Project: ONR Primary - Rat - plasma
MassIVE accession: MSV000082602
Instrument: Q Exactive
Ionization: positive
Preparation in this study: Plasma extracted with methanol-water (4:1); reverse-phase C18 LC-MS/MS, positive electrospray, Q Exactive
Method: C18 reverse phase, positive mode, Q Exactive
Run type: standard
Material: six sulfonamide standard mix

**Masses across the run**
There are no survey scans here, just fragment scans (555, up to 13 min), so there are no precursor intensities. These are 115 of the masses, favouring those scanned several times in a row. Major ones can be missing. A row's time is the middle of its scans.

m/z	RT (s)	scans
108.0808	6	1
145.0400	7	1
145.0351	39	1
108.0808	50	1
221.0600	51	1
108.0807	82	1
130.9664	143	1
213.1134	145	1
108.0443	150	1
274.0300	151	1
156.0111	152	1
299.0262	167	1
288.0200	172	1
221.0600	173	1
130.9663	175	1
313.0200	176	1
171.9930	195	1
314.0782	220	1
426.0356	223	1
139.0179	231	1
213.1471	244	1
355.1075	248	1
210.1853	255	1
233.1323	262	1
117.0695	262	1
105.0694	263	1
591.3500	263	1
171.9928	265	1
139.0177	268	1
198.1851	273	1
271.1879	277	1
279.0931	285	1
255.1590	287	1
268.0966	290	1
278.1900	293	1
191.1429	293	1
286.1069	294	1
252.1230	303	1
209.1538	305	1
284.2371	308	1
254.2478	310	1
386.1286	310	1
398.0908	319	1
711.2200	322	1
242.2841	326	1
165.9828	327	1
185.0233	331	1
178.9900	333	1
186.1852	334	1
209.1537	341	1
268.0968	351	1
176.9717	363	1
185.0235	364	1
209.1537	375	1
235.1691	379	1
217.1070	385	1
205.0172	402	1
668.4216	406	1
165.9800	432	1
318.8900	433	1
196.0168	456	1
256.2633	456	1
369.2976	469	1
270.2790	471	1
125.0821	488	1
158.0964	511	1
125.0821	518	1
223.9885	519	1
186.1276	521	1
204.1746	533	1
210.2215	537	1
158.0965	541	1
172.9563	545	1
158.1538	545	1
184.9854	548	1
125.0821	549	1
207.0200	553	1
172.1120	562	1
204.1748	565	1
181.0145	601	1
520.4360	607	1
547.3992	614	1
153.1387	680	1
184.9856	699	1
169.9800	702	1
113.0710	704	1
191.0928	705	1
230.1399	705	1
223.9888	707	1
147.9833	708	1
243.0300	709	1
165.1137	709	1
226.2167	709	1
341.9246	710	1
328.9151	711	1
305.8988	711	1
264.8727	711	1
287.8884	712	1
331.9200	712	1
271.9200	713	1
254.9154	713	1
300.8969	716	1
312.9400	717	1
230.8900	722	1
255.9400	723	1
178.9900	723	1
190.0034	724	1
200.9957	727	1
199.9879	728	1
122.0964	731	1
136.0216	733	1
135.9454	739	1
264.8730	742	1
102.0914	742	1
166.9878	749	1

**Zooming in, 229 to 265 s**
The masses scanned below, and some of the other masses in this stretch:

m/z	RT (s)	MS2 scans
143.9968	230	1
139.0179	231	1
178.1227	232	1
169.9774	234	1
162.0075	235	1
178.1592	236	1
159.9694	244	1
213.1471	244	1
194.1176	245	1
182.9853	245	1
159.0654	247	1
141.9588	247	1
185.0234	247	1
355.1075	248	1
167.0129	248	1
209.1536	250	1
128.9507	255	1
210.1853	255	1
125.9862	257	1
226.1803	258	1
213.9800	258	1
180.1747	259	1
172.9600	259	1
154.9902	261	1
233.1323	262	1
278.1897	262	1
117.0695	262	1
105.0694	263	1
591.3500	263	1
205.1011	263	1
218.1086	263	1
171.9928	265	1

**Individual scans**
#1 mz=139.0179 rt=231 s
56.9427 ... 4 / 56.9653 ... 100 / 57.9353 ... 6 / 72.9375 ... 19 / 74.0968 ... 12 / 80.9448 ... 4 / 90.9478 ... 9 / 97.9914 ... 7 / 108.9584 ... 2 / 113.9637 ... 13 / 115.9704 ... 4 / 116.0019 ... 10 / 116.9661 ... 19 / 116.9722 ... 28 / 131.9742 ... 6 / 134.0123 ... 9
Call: Reads as inorganic or metal-containing ion. Confidence 0.80.

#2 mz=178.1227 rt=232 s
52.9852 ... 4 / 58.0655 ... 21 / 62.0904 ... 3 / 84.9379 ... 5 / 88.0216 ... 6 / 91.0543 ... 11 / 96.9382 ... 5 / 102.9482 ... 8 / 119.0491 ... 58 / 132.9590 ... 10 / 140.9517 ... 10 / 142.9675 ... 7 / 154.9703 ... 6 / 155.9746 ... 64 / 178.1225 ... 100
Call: Composition C11H16NO+; not identified further.

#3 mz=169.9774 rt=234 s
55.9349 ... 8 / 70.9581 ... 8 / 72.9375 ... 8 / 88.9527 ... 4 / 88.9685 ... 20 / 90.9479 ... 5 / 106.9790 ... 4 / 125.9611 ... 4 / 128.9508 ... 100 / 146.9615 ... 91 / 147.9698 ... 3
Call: Reads as inorganic or metal-containing ion. Confidence 0.80.

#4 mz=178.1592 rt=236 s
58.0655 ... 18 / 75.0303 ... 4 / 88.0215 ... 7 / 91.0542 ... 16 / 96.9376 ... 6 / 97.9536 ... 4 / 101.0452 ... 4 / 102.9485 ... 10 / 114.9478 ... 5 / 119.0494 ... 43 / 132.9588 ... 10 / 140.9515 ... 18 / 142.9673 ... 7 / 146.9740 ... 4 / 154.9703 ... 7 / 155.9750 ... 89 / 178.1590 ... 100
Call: Ion formula probably C12H20N+. The call may need more than this one scan.

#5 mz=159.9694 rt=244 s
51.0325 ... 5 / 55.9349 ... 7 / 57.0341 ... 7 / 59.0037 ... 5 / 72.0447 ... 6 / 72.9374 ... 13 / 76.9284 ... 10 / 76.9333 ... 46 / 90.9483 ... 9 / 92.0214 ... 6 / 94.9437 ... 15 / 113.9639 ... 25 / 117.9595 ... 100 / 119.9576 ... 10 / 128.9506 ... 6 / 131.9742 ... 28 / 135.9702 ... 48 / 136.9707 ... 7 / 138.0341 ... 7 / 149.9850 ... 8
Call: Reads as inorganic or metal-containing ion. Confidence 0.80.

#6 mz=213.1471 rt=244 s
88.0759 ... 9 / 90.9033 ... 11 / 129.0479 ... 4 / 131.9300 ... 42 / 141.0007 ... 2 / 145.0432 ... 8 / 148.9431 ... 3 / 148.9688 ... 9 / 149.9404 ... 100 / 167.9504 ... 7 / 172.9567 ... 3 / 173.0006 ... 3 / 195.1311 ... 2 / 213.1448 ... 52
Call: Reads as inorganic or metal-containing ion. Confidence 0.80.

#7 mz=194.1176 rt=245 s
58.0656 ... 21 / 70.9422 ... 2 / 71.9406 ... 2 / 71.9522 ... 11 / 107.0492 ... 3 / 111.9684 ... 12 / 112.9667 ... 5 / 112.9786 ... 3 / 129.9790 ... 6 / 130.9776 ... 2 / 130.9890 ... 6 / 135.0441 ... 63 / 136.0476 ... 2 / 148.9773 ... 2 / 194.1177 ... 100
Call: [M]+ of C11H16NO2; best candidate, uncertain: (4-carboxyphenyl)methyl-trimethylazanium, C[N+](C)(C)Cc1ccc(C(=O)O)cc1. Confidence 0.53.
Assigned peaks:
58.0656 = C3H8N+
107.0492 = C7H7O+ (loss of C4H9NO)
135.0441 = C8H7O2+ (loss of C3H9N)
194.1177 = C11H16NO2+ (precursor)
Candidates for C11H16NO2 [M]+, with the chance of each:
(4-carboxyphenyl)methyl-trimethylazanium, C[N+](C)(C)Cc1ccc(C(=O)O)cc1: 0.53
something else: 0.47

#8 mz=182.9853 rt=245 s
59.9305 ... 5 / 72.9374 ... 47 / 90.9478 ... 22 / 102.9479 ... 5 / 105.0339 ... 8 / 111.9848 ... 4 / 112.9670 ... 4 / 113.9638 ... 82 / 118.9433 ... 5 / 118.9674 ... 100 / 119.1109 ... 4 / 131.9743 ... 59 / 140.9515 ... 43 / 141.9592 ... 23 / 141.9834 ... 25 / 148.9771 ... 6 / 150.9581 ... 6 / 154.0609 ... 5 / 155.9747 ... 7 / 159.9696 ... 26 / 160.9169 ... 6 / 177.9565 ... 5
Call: Reads as inorganic or metal-containing ion. Confidence 0.80.

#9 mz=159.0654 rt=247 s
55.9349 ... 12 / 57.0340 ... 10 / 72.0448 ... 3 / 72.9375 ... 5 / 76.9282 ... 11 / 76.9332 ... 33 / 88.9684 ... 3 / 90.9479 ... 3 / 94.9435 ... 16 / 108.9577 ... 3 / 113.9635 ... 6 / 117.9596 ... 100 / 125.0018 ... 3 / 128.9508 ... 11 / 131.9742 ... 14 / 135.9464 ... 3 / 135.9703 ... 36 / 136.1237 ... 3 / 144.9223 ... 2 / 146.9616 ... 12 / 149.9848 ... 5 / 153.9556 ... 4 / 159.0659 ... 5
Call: Reads as inorganic or metal-containing ion. Confidence 0.80.

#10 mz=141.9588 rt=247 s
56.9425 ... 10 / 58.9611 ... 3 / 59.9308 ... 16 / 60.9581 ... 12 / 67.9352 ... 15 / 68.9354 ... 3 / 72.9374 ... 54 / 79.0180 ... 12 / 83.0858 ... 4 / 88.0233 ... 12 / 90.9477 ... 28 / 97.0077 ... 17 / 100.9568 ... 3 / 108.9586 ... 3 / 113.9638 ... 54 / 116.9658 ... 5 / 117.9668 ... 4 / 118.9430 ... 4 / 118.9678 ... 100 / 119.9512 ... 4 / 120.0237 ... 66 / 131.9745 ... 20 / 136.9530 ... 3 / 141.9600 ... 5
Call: Reads as inorganic or metal-containing ion. Confidence 0.80.

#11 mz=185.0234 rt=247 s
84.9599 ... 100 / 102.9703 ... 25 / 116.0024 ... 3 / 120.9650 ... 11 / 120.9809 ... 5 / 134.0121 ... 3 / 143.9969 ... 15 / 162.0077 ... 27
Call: Probably not a sample metabolite as such: calcium adduct ion, CaC5H9N2O3+. Confidence 0.93.

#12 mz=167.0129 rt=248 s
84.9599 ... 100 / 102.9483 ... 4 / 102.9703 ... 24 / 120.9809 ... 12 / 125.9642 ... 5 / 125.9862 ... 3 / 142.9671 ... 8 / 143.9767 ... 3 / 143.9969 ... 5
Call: Reads as inorganic or metal-containing ion. Confidence 0.80.

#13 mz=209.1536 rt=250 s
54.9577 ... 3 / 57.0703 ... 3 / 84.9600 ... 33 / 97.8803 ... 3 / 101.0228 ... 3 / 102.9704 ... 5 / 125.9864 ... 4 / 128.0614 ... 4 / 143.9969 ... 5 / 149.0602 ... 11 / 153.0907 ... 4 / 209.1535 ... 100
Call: Ion formula probably C13H21O2+. Another ion of the same compound would help confirm this.

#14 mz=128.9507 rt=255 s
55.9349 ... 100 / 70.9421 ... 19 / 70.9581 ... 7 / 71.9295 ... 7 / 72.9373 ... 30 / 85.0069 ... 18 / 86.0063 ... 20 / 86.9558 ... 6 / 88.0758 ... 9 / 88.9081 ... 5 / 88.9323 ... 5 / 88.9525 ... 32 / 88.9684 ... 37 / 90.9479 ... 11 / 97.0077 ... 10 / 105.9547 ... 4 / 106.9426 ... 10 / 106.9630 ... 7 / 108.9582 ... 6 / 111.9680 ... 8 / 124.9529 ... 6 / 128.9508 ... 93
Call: Reads as inorganic or metal-containing ion. Confidence 0.80.

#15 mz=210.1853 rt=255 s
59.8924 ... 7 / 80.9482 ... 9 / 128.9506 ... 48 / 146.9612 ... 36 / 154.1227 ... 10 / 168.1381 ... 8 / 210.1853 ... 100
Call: Neutral losses: C3H6 to 168.1381, C4H8 to 154.1227. No confident formula. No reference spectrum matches.

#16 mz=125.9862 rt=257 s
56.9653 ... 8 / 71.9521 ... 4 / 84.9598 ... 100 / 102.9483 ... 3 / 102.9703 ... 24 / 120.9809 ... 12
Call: Probably not a sample metabolite as such: calcium adduct ion, CaC3H4NO2+. Confidence 0.65.

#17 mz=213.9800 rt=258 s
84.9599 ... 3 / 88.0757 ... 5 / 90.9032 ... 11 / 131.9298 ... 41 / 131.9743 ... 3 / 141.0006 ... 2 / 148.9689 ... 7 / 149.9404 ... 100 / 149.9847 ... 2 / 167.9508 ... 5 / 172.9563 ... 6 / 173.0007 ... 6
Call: Reads as inorganic or metal-containing ion. Confidence 0.80.

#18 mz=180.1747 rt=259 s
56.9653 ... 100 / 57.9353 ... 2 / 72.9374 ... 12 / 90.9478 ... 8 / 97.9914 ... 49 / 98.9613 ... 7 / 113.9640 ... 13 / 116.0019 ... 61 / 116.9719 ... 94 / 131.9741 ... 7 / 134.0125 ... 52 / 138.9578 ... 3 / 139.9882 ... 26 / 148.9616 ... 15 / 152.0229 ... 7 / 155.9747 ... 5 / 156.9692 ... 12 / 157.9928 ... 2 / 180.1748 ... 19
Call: Composition C12H22N+; not identified further. This scan alone may not settle the call. Much of the strong signal is not assigned to this ion.

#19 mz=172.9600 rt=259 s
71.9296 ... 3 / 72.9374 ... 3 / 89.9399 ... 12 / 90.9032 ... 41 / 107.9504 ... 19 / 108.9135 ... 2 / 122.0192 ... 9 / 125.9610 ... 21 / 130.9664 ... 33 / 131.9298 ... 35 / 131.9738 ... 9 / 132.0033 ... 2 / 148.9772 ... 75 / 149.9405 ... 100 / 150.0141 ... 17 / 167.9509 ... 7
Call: Reads as inorganic or metal-containing ion. Confidence 0.80.

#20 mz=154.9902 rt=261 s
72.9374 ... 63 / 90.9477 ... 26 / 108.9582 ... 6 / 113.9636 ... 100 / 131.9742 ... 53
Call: Reads as inorganic or metal-containing ion. Confidence 0.80.

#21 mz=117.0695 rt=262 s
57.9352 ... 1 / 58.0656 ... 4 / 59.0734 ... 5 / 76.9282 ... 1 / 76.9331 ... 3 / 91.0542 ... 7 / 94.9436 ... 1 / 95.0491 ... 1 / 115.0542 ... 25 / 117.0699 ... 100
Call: Composition C9H9+; not identified further.

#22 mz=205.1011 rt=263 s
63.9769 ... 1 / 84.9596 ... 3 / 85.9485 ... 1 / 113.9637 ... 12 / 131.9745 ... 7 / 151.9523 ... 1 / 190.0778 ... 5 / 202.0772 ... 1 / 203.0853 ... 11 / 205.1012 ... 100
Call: Ion formula probably C16H13+.

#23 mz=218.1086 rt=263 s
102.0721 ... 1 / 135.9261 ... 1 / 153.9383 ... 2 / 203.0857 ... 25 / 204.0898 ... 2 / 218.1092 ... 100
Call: Likely formula C12H12FN3 ([M+H]+, ion C12H13FN3+). Confidence 0.75.
Assigned peaks:
102.0721 = C5H9FN+
203.0857 = C11H10FN3+•
218.1092 = C12H13FN3+ (precursor)

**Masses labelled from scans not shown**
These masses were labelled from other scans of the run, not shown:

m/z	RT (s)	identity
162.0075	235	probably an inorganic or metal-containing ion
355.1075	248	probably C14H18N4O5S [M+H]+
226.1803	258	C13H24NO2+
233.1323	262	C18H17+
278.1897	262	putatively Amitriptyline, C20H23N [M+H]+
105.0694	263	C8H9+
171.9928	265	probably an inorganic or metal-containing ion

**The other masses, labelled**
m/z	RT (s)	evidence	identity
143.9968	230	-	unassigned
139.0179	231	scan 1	probably an inorganic or metal-containing ion
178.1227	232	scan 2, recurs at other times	probably C11H16NO+ (perhaps background, or a peak's tail)
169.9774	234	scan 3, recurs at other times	probably an inorganic or metal-containing ion (perhaps background, or a peak's tail)
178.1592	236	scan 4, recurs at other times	tentatively C12H20N+ (perhaps background, or a peak's tail)
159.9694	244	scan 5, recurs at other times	probably an inorganic or metal-containing ion (perhaps background, or a peak's tail)
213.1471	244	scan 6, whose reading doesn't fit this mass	unassigned
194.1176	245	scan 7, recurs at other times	tentatively (4-carboxyphenyl)methyl-trimethylazanium, C11H16NO2 [M]+, usually a lab contaminant (perhaps background, or a peak's tail)
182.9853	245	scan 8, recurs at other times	probably an inorganic or metal-containing ion (perhaps background, or a peak's tail)
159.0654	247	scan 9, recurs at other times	probably an inorganic or metal-containing ion (perhaps background, or a peak's tail)
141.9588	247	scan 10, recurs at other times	probably an inorganic or metal-containing ion (perhaps background, or a peak's tail)
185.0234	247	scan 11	probably a calcium adduct ion
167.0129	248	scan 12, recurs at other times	probably an inorganic or metal-containing ion (perhaps background, or a peak's tail)
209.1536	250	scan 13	tentatively C13H21O2+
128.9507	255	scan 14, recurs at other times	probably an inorganic or metal-containing ion (perhaps background, or a peak's tail)
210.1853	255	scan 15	unassigned
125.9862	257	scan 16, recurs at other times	probably a calcium adduct ion (perhaps background, or a peak's tail)
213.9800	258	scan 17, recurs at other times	probably an inorganic or metal-containing ion (perhaps background, or a peak's tail)
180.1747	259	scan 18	probably C12H22N+ (the spectrum may be mixed)
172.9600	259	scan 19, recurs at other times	probably an inorganic or metal-containing ion (perhaps background, or a peak's tail)
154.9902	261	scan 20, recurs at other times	probably an inorganic or metal-containing ion (perhaps background, or a peak's tail)
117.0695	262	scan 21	probably C9H9+
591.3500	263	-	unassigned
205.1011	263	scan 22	tentatively C16H13+
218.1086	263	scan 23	probably C12H12FN3 [M+H]+